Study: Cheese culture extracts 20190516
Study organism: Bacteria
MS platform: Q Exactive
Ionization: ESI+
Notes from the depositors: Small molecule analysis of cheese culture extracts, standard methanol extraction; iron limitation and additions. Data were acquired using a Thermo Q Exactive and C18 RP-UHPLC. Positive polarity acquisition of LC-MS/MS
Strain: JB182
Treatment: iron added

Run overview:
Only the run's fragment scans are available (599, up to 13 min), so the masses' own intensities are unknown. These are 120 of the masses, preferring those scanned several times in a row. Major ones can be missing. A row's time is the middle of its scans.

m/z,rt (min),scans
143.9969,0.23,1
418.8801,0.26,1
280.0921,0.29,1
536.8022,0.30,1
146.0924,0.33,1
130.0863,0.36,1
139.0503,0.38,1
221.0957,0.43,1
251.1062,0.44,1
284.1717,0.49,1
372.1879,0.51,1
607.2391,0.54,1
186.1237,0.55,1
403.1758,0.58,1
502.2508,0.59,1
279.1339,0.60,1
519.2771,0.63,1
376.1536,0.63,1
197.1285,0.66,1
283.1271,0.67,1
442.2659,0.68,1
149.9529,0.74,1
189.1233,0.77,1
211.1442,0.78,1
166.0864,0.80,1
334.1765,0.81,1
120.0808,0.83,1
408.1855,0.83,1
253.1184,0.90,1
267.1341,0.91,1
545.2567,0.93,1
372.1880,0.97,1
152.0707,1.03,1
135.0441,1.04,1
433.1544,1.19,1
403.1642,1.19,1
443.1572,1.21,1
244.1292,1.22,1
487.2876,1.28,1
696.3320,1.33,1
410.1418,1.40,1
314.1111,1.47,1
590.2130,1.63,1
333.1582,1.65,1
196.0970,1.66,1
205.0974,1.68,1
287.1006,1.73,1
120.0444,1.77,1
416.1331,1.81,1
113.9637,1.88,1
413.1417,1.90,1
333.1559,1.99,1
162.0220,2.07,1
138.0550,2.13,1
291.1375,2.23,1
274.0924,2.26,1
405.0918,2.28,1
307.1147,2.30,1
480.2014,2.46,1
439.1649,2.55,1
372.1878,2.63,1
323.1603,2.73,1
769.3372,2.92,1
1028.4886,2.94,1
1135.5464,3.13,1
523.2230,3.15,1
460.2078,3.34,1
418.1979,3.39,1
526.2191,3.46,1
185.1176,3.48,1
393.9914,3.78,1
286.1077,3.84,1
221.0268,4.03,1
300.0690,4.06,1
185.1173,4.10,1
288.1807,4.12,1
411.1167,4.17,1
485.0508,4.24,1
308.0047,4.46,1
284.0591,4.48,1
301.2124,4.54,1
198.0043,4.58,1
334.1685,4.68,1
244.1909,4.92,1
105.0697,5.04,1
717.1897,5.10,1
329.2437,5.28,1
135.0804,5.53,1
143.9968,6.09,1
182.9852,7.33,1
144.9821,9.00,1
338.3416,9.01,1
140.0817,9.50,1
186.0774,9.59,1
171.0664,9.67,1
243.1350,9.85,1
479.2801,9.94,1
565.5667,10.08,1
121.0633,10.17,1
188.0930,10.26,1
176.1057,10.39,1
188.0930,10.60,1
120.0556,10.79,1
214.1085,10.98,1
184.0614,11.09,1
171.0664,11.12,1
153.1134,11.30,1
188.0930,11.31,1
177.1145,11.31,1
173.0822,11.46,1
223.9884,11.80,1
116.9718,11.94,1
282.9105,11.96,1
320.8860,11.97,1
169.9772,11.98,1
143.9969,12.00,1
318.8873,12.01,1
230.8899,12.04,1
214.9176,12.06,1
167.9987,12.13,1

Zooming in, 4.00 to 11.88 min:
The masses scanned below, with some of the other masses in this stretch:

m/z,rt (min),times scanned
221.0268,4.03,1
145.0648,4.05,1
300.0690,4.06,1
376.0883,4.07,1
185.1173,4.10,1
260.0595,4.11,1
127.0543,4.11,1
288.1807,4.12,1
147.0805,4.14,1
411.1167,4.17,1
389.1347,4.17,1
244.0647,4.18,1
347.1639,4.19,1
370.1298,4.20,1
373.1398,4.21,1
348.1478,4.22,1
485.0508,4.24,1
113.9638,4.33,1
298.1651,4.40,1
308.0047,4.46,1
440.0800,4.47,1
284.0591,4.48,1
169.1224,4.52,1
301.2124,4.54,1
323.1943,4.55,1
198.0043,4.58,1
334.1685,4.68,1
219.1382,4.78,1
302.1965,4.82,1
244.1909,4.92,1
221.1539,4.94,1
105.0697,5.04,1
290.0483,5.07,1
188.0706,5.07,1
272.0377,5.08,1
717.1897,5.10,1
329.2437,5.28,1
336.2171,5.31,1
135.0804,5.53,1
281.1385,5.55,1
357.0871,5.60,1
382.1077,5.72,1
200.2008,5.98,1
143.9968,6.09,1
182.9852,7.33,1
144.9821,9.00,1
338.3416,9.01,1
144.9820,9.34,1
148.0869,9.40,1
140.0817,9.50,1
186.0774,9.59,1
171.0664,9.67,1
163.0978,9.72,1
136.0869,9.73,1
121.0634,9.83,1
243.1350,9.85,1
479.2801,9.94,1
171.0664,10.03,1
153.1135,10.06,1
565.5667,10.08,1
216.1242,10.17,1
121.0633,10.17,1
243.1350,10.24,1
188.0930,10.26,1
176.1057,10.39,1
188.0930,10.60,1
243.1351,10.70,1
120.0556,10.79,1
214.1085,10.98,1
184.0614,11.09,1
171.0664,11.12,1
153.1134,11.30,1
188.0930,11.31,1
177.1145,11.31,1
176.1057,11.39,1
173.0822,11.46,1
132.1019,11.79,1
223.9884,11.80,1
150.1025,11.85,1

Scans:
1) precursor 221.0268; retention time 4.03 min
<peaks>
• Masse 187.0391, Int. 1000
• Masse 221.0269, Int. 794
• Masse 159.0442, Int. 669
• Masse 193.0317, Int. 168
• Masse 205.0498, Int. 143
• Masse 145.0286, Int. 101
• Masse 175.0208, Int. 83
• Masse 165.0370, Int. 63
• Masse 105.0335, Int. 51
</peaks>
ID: Ion formula probably C11H9O3S+.
Peaks:
105.0335: C7H5O+
145.0286: C9H5O2+
159.0442: C10H7O2+
165.0370: C9H9OS+
175.0208: C10H7OS+
187.0391: C11H7O3+
193.0317: C10H9O2S+
221.0269: precursor

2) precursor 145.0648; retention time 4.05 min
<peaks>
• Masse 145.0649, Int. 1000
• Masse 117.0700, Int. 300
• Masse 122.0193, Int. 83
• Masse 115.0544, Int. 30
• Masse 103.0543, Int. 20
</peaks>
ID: The ion is C10H9O+.
Peaks:
103.0543: C8H7+
115.0544: C9H7+
117.0700: C9H9+
145.0649: precursor

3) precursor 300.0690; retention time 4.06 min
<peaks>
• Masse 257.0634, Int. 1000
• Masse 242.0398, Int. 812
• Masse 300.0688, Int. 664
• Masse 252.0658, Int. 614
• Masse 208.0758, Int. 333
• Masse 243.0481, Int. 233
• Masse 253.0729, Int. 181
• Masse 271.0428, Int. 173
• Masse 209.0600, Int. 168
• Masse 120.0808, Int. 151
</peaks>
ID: The ion is C16H14NO3S+.
Peaks:
120.0808: C8H10N+
208.0758: C14H10NO+
209.0600: C14H9O2+
242.0398: C14H10O2S+•
243.0481: C14H11O2S+
252.0658: C15H10NO3+
253.0729: C15H11NO3+•
257.0634: C15H13O2S+
271.0428: C15H11O3S+
300.0688: precursor

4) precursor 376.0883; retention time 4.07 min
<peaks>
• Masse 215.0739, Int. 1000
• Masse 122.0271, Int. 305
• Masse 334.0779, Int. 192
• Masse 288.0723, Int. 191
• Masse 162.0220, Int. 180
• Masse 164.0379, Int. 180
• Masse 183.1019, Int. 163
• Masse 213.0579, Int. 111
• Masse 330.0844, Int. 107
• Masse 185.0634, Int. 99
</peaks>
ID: Precursor loses C2H2O to 334.0779. Formula candidates: C15H22NO6S2+ 0.89. If right, neutral C15H21NO6S2, [M+H]+. Assuming C15H22NO6S2+: peaks explained: 334.0779 C13H20NO5S2+, 288.0723 C12H18NO3S2+, 215.0739 C10H15O3S+, 213.0579 C10H13O3S+, 185.0634 C9H13O2S+, 183.1019 C10H15O3+, 164.0379 C5H10NO3S+, 162.0220 C5H8NO3S+, 122.0271 C3H8NO2S+. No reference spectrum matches.

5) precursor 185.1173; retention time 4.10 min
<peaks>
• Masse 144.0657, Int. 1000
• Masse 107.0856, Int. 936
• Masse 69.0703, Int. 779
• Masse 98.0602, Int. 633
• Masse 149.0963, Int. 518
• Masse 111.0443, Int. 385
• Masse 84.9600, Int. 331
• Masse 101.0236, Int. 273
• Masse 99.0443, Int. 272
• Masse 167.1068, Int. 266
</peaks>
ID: The ion is C10H17O3+.
Peaks:
69.0703: C5H9+
99.0443: C5H7O2+
101.0236: C4H5O3+
107.0856: C8H11+
111.0443: C6H7O2+
149.0963: C10H13O+
167.1068: C10H15O2+

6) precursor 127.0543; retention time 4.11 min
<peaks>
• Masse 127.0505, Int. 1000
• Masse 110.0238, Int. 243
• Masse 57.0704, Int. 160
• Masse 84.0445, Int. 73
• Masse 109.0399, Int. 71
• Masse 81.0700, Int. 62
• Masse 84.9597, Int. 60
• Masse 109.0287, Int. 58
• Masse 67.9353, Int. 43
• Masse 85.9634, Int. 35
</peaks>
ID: No formula scored well. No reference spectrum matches.

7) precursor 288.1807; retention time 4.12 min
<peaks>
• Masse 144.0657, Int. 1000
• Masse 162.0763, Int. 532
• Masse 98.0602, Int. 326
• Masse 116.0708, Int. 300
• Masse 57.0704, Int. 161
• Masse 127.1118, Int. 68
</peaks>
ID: Ion C14H26NO5+, likely [M+H]+ of C14H25NO5; structure open. Class: Carboxylic acids and derivatives.
Peaks:
57.0704: C4H9+
98.0602: C5H8NO+
116.0708: C5H10NO2+
127.1118: C8H15O+
144.0657: C6H10NO3+
162.0763: C6H12NO4+
Chance of each structure for C14H25NO5 [M+H]+:
aminoadipic-acid-C8:0, CCCCCCCC(=O)NC(CCCC(=O)O)C(=O)O (in silico) 0.11
other 0.89

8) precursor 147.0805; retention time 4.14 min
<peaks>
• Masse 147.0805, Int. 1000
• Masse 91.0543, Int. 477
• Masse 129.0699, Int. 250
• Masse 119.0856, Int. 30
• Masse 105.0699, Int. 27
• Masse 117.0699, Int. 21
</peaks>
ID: The ion is C10H11O+.
Peaks:
91.0543: C7H7+
105.0699: C8H9+
117.0699: C9H9+
119.0856: C9H11+
129.0699: C10H9+
147.0805: precursor

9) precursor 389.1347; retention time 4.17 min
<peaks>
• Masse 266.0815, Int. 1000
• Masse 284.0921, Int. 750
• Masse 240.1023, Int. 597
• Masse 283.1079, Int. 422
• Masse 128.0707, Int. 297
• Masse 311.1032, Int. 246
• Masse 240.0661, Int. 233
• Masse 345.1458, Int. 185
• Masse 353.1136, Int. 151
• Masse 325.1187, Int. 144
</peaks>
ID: Ion formula probably C19H21N2O7+.
Peaks:
128.0707: C6H10NO2+
240.0661: C14H10NO3+
240.1023: C15H14NO2+
266.0815: C16H12NO3+
283.1079: C16H15N2O3+
284.0921: C16H14NO4+
311.1032: C17H15N2O4+
325.1187: C18H17N2O4+
345.1458: C18H21N2O5+
353.1136: C19H17N2O5+

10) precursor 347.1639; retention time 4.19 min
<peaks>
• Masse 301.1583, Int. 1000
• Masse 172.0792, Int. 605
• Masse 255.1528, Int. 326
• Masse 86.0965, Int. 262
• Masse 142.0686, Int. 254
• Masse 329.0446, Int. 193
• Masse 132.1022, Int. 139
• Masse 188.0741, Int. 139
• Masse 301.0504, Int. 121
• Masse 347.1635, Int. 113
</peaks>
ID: Ion C15H27N2O5S+, likely [M+H]+ of C15H26N2O5S; structure open.
Peaks:
86.0965: C5H12N+
132.1022: C6H14NO2+
142.0686: C7H12NS+
172.0792: C8H14NOS+
188.0741: C8H14NO2S+
255.1528: C13H23N2OS+
301.1583: C14H25N2O3S+
347.1635: precursor

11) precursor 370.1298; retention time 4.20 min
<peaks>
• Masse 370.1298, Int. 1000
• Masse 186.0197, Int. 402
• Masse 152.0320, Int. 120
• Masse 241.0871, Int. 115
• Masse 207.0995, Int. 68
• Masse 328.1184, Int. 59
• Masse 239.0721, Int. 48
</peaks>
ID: Ion C15H25NNaO6S+, likely [M+Na]+ of C15H25NO6S; structure open. Class: Carboxylic acids and derivatives.
Peaks:
152.0320: C5H7NNaO3+
207.0995: C10H16NaO3+
239.0721: C10H16NaO3S+
241.0871: C10H18NaO3S+
328.1184: C13H23NNaO5S+
370.1298: precursor

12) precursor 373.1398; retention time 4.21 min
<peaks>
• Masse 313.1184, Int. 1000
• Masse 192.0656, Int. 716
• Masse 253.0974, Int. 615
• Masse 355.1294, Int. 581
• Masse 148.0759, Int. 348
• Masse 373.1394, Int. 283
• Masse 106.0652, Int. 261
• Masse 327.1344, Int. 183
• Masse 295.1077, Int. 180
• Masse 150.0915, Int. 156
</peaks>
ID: Ion formula probably C19H21N2O6+.
Peaks:
106.0652: C7H8N+
148.0759: C9H10NO+
150.0915: C9H12NO+
192.0656: C10H10NO3+
253.0974: C15H13N2O2+
295.1077: C17H15N2O3+
313.1184: C17H17N2O4+
327.1344: C18H19N2O4+
355.1294: C19H19N2O5+
373.1394: precursor

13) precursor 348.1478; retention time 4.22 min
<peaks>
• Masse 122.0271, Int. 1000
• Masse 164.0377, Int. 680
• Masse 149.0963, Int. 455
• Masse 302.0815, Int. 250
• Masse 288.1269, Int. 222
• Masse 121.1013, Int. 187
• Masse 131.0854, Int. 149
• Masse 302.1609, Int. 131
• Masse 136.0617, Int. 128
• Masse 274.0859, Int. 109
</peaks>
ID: Elutes with scan 11, and the two masses fit one molecule, C15H25NO6S, as [M+Na]+ there and [M+H]+ here. The ion is then C15H26NO6S+.
Peaks:
121.1013: C9H13+
122.0271: C3H8NO2S+
131.0854: C10H11+
149.0963: C10H13O+
164.0377: C5H10NO3S+
288.1269: C13H22NO4S+
302.0815: C13H18O6S+•
302.1609: C14H24NO6+

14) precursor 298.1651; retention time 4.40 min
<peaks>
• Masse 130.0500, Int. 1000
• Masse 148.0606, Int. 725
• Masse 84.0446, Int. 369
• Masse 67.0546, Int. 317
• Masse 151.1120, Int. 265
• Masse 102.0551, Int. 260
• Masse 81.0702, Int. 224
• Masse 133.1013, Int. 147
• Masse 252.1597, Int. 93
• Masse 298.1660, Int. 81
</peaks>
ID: Level 3: related to the [M+H-H2O]+ ion of 3-hydroxylauroyl glutamic acid, CCCCCCCCCC(O)CC(=O)NC(CCC(=O)O)C(=O)O, with -C2H6 (-30.0470 Da). That gives C15H24NO5+. The link is tentative.
Peaks:
67.0546: C5H7+
81.0702: C6H9+
84.0446: C4H6NO+
102.0551: C4H8NO2+
130.0500: C5H8NO3+
133.1013: C10H13+
148.0606: C5H10NO4+
151.1120: C10H15O+
252.1597: C14H22NO3+
298.1660: precursor

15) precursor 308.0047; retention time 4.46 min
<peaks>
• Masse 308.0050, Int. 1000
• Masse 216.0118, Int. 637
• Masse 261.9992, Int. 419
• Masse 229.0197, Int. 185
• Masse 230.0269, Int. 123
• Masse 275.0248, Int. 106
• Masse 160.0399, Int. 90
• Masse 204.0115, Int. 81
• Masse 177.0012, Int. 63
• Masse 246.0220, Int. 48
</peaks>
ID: Ion C13H10NO4S2+, likely [M+H]+ of C13H9NO4S2; structure open.
Peaks:
160.0399: C9H6NO2+
177.0012: C9H5O2S+
204.0115: C10H6NO2S+
216.0118: C11H6NO2S+
229.0197: C12H7NO2S+•
230.0269: C12H8NO2S+
246.0220: C12H8NO3S+
261.9992: C12H8NO2S2+
275.0248: C13H9NO4S+•
308.0050: precursor

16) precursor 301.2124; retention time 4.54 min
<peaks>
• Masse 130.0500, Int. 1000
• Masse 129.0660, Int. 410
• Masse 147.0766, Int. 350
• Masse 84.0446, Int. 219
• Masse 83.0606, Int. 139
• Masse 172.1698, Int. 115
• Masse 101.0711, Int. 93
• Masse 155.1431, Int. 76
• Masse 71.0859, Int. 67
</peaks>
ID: Level 2: Gln-C10:0 | C15H28N2O4 | [M+H]+ | CCCCCCCCCC(=O)NC(CCC(N)=O)C(=O)O.
Peaks:
71.0859: C5H11+ from *CCCCC
83.0606: C4H7N2+
84.0446: C4H6NO+
101.0711: C4H9N2O+
129.0660: C5H9N2O2+
130.0500: C5H8NO3+ from *C(CCC(N)=O)C(=O)O
147.0766: C5H11N2O3+ from *NC(CCC(N)=O)C(=O)O
155.1431: C10H19O+ from *C(=O)CCCCCCCCC
172.1698: C10H22NO+ from *NC(=O)CCCCCCCCC

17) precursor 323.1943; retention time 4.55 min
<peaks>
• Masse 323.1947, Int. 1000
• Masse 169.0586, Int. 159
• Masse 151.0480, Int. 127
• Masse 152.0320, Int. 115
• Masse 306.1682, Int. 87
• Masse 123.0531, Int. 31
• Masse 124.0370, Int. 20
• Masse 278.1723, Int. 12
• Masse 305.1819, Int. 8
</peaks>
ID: Appears at about the same time as scan 16, and together they fit one molecule, C15H28N2O4, as [M+H]+ there and [M+Na]+ here. Level 3: C15H28N2O4 | [M+Na]+ | Gln-C10:0 or isomer | CCCCCCCCCC(=O)NC(CCC(N)=O)C(=O)O.
Peaks:
123.0531: C4H8N2NaO+
124.0370: C4H7NNaO2+
151.0480: C5H8N2NaO2+
152.0320: C5H7NNaO3+
169.0586: C5H10N2NaO3+
323.1947: precursor

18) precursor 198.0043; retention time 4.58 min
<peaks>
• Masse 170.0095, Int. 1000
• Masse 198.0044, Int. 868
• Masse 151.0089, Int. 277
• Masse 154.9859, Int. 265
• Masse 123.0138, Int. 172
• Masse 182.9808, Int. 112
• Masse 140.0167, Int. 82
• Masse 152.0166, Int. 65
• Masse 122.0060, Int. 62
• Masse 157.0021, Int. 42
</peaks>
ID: The ion is C8H8NOS2+.
Peaks:
122.0060: C6H4NS+
123.0138: C6H5NS+•
140.0167: C6H6NOS+
151.0089: C7H5NOS+•
152.0166: C7H6NOS+
154.9859: C6H5NS2+•
170.0095: C7H8NS2+
182.9808: C7H5NOS2+•
198.0044: precursor

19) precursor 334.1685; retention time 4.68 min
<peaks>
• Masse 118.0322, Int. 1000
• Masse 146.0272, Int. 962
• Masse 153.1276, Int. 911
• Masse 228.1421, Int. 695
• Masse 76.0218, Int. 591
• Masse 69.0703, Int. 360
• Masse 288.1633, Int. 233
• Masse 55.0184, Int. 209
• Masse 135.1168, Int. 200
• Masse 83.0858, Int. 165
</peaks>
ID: Ion C15H28NO5S+, likely [M+H]+ of C15H27NO5S; structure open. Class: Carboxylic acids and derivatives.
Peaks:
55.0184: C3H3O+
69.0703: C5H9+
76.0218: C2H6NS+
83.0858: C6H11+
118.0322: C4H8NOS+
135.1168: C10H15+
146.0272: C5H8NO2S+
153.1276: C10H17O+
228.1421: C12H22NOS+
288.1633: C14H26NO3S+
Chance of each structure for C15H27NO5S [M+H]+:
CCCCCCCC(CC(=O)O)SCC(NC(C)=O)C(=O)O (in silico) 0.11
CCCCCCCC(O)CC(=O)SCC(NC(C)=O)C(=O)O (in silico) 0.04
other 0.85

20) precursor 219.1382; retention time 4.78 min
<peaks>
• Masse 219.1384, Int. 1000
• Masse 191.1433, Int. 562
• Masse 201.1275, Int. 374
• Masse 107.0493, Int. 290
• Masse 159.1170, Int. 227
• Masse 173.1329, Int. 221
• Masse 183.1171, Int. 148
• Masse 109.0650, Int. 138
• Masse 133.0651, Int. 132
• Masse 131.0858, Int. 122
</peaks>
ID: The ion is C14H19O2+.
Peaks:
107.0493: C7H7O+
109.0650: C7H9O+
131.0858: C10H11+
133.0651: C9H9O+
159.1170: C12H15+
173.1329: C13H17+
183.1171: C14H15+
191.1433: C13H19O+
201.1275: C14H17O+
219.1384: precursor

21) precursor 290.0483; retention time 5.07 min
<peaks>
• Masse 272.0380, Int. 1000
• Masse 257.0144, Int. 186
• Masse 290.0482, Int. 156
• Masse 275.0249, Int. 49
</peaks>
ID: Ion C14H12NO4S+, likely [M+H]+ of C14H11NO4S; structure open.
Peaks:
257.0144: C13H7NO3S+•
272.0380: C14H10NO3S+
290.0482: precursor

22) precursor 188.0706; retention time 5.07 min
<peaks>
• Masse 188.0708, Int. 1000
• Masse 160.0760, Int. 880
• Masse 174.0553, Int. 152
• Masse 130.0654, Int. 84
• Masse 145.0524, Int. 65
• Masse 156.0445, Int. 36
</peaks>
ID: The ion is C11H10NO2+.
Peaks:
130.0654: C9H8N+
156.0445: C10H6NO+
160.0760: C10H10NO+
174.0553: C10H8NO2+
188.0708: precursor

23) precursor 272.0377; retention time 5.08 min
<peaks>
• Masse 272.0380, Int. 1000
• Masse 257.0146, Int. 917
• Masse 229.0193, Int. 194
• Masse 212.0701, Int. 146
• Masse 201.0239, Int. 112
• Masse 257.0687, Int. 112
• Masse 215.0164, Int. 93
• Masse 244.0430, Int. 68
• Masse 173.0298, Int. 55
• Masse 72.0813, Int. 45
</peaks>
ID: Elutes with scan 21, and the two masses fit one molecule, C14H11NO4S, as [M+H]+ there and [M+H-H2O]+ here. The ion is then C14H10NO3S+.
Peaks:
201.0239: C11H7NOS+•
212.0701: C13H10NO2+
215.0164: C12H7O2S+
229.0193: C12H7NO2S+•
244.0430: C13H10NO2S+
257.0146: C13H7NO3S+•
272.0380: precursor

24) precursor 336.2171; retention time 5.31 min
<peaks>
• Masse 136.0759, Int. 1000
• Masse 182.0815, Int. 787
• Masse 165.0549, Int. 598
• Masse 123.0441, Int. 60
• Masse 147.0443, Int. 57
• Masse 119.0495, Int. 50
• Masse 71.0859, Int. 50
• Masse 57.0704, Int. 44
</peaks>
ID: [M+H]+ of C10:0 N-Acyl Tyrosine (C19H29NO4); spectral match. CCCCCCCCCC(=O)NC(Cc1ccc(O)cc1)C(=O)O. (Organic acids and derivatives > Carboxylic acids and derivatives).
Peaks:
57.0704: C4H9+ from *CCCC
71.0859: C5H11+ from *CCCCC
119.0495: C8H7O+
123.0441: C7H7O2+
136.0759: C8H10NO+ tyrosine immonium
147.0443: C9H7O2+
165.0549: C9H9O3+ from *C(Cc1ccc(O)cc1)C(=O)O
182.0815: C9H12NO3+ from *NC(Cc1ccc(O)cc1)C(=O)O

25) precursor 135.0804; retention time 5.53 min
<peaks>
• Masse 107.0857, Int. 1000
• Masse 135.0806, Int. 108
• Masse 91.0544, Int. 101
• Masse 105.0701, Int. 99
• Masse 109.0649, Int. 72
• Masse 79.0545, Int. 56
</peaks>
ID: The ion is C9H11O+. Class: Benzene and substituted derivatives.
Peaks:
79.0545: C6H7+
91.0544: C7H7+
105.0701: C8H9+
107.0857: C8H11+
109.0649: C7H9O+
135.0806: precursor

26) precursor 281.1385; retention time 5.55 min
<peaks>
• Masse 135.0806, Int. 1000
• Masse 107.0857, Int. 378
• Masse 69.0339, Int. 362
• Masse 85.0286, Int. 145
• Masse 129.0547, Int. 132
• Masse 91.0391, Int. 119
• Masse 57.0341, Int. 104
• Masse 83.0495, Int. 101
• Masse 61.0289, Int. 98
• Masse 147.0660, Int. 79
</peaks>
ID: The ion is C15H21O5+.
Peaks:
57.0341: C3H5O+
61.0289: C2H5O2+
69.0339: C4H5O+
83.0495: C5H7O+
85.0286: C4H5O2+
91.0391: C3H7O3+
107.0857: C8H11+
129.0547: C6H9O3+
135.0806: C9H11O+
147.0660: C6H11O4+
Chance of each structure for C15H22O6 [M+H-H2O]+:
Cc1ccc(C2OC(CO)C(O)C(C(O)CO)O2)cc1C 0.27
Cc1ccc(C2OCC(O)C(C(O)C(O)CO)O2)cc1C 0.09
Cc1ccc(C2OCC(O)C(C(O)C(O)CO)O2)c(C)c1 0.07
other 0.57

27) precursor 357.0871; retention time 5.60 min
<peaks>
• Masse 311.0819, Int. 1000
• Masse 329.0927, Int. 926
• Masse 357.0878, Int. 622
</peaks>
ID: The ion is C21H13N2O4+.
Peaks:
311.0819: C20H11N2O2+
329.0927: C20H13N2O3+
357.0878: precursor

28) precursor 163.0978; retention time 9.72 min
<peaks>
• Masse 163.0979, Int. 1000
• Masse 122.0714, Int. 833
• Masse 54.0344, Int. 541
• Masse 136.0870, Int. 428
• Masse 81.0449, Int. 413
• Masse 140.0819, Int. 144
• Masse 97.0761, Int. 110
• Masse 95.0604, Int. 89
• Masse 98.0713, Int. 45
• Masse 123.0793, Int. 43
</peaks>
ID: The ion is C8H11N4+.
Peaks:
54.0344: C3H4N+
81.0449: C4H5N2+
95.0604: C5H7N2+
97.0761: C5H9N2+
98.0713: C4H8N3+
122.0714: C6H8N3+
136.0870: C7H10N3+
163.0979: precursor

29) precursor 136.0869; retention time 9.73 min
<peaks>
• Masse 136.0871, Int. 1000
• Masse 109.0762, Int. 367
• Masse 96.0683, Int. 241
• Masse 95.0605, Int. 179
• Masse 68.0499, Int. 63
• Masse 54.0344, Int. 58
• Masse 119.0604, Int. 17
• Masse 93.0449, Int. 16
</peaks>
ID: The ion is C7H10N3+.
Peaks:
54.0344: C3H4N+
68.0499: C4H6N+
93.0449: C5H5N2+
95.0605: C5H7N2+
109.0762: C6H9N2+
119.0604: C7H7N2+
136.0871: precursor

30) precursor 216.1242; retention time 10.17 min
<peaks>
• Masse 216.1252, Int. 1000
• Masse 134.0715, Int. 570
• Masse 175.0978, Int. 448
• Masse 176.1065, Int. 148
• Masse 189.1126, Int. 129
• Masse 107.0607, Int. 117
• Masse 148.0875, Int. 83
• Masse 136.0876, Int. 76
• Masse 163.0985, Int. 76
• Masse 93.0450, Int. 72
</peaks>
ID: The ion is C11H14N5+.
Peaks:
93.0450: C5H5N2+
107.0607: C6H7N2+
134.0715: C7H8N3+
136.0876: C7H10N3+
148.0875: C8H10N3+
163.0985: C8H11N4+
175.0978: C9H11N4+
176.1065: C9H12N4+•
216.1252: precursor

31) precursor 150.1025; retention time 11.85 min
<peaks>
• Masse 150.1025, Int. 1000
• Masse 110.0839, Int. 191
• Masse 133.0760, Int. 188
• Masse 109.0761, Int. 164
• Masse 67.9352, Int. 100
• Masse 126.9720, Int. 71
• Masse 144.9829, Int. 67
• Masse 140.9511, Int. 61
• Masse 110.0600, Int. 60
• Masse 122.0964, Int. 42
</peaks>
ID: The ion is C8H12N3+.
Peaks:
109.0761: C6H9N2+
133.0760: C8H9N2+
150.1025: precursor

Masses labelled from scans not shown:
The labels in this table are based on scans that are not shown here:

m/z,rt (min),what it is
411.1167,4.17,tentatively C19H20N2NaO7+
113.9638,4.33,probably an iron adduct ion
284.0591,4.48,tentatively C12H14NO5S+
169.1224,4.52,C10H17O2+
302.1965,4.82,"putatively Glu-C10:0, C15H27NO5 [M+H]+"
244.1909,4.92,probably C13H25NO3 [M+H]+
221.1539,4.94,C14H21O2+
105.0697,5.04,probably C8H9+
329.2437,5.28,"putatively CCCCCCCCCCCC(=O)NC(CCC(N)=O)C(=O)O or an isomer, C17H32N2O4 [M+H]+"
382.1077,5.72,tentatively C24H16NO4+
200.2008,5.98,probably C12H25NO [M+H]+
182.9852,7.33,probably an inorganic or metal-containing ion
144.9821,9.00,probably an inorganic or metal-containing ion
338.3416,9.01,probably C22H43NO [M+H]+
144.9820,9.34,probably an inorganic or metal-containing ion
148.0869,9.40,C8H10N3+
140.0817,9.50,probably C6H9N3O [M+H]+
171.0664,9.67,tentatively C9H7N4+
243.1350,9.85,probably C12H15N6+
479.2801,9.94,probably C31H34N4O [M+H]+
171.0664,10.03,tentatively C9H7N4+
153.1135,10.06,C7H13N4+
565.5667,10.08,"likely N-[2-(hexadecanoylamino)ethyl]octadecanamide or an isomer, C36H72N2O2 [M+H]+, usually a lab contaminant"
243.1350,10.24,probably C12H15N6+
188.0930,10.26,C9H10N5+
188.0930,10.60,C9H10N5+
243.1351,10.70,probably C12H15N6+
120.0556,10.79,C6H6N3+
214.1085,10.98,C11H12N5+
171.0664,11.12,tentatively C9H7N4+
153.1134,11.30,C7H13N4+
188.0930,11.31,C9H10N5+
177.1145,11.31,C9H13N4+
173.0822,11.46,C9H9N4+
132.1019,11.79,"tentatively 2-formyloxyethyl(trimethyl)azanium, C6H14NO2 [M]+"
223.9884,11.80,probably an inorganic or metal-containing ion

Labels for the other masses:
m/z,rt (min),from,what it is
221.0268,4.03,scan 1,tentatively C11H9O3S+
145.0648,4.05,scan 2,C10H9O+
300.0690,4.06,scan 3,C16H14NO3S+
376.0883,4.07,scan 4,unlabelled
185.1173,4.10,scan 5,C10H17O3+
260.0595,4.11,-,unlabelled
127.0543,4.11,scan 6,unlabelled
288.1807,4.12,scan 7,probably C14H25NO5 [M+H]+
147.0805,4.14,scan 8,C10H11O+
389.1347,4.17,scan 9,tentatively C19H21N2O7+
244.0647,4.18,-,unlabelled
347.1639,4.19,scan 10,probably C15H26N2O5S [M+H]+
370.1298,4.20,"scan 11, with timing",probably [M+Na]+ of the molecule that gives 348.1478 (C15H25NO6S)
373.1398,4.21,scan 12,tentatively C19H21N2O6+
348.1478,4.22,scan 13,probably C15H25NO6S [M+H]+
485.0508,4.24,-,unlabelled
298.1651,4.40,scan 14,C15H24NO5+
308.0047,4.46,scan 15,probably C13H9NO4S2 [M+H]+
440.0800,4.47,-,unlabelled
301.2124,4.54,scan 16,"putatively Gln-C10:0, C15H28N2O4 [M+H]+"
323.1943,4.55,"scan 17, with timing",probably [M+Na]+ of the molecule that gives 301.2124 (putatively Gln-C10:0)
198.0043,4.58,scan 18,C8H8NOS2+
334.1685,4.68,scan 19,probably C15H27NO5S [M+H]+
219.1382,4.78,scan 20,C14H19O2+
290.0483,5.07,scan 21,probably C14H11NO4S [M+H]+
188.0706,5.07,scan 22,C11H10NO2+
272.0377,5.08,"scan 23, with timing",probably [M+H-H2O]+ of the molecule that gives 290.0483 (C14H11NO4S)
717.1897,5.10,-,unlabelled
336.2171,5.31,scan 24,"putatively C10:0 N-Acyl Tyrosine, C19H29NO4 [M+H]+"
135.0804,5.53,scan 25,C9H11O+
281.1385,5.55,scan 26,C15H21O5+
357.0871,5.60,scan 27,C21H13N2O4+
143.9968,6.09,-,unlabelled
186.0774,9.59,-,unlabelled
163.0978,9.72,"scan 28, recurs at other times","C8H11N4+ (perhaps background, or a peak's tail)"
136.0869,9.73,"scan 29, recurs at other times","C7H10N3+ (perhaps background, or a peak's tail)"
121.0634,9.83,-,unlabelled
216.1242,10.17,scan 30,C11H14N5+
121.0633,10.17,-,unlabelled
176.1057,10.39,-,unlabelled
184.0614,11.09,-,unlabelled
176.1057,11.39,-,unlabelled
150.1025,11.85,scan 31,C8H12N3+

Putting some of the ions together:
- At 4.22 min, 2 masses probably come from one molecule, C15H25NO6S: 348.1478 [M+H]+ and 370.1298 [M+Na]+.
- At 4.54 min, 2 masses probably come from one molecule, putatively Gln-C10:0 (C15H28N2O4): 301.2124 [M+H]+ and 323.1943 [M+Na]+.
- At 5.07 min, 2 masses probably come from one molecule, C14H11NO4S: 290.0483 [M+H]+ and 272.0377 [M+H-H2O]+.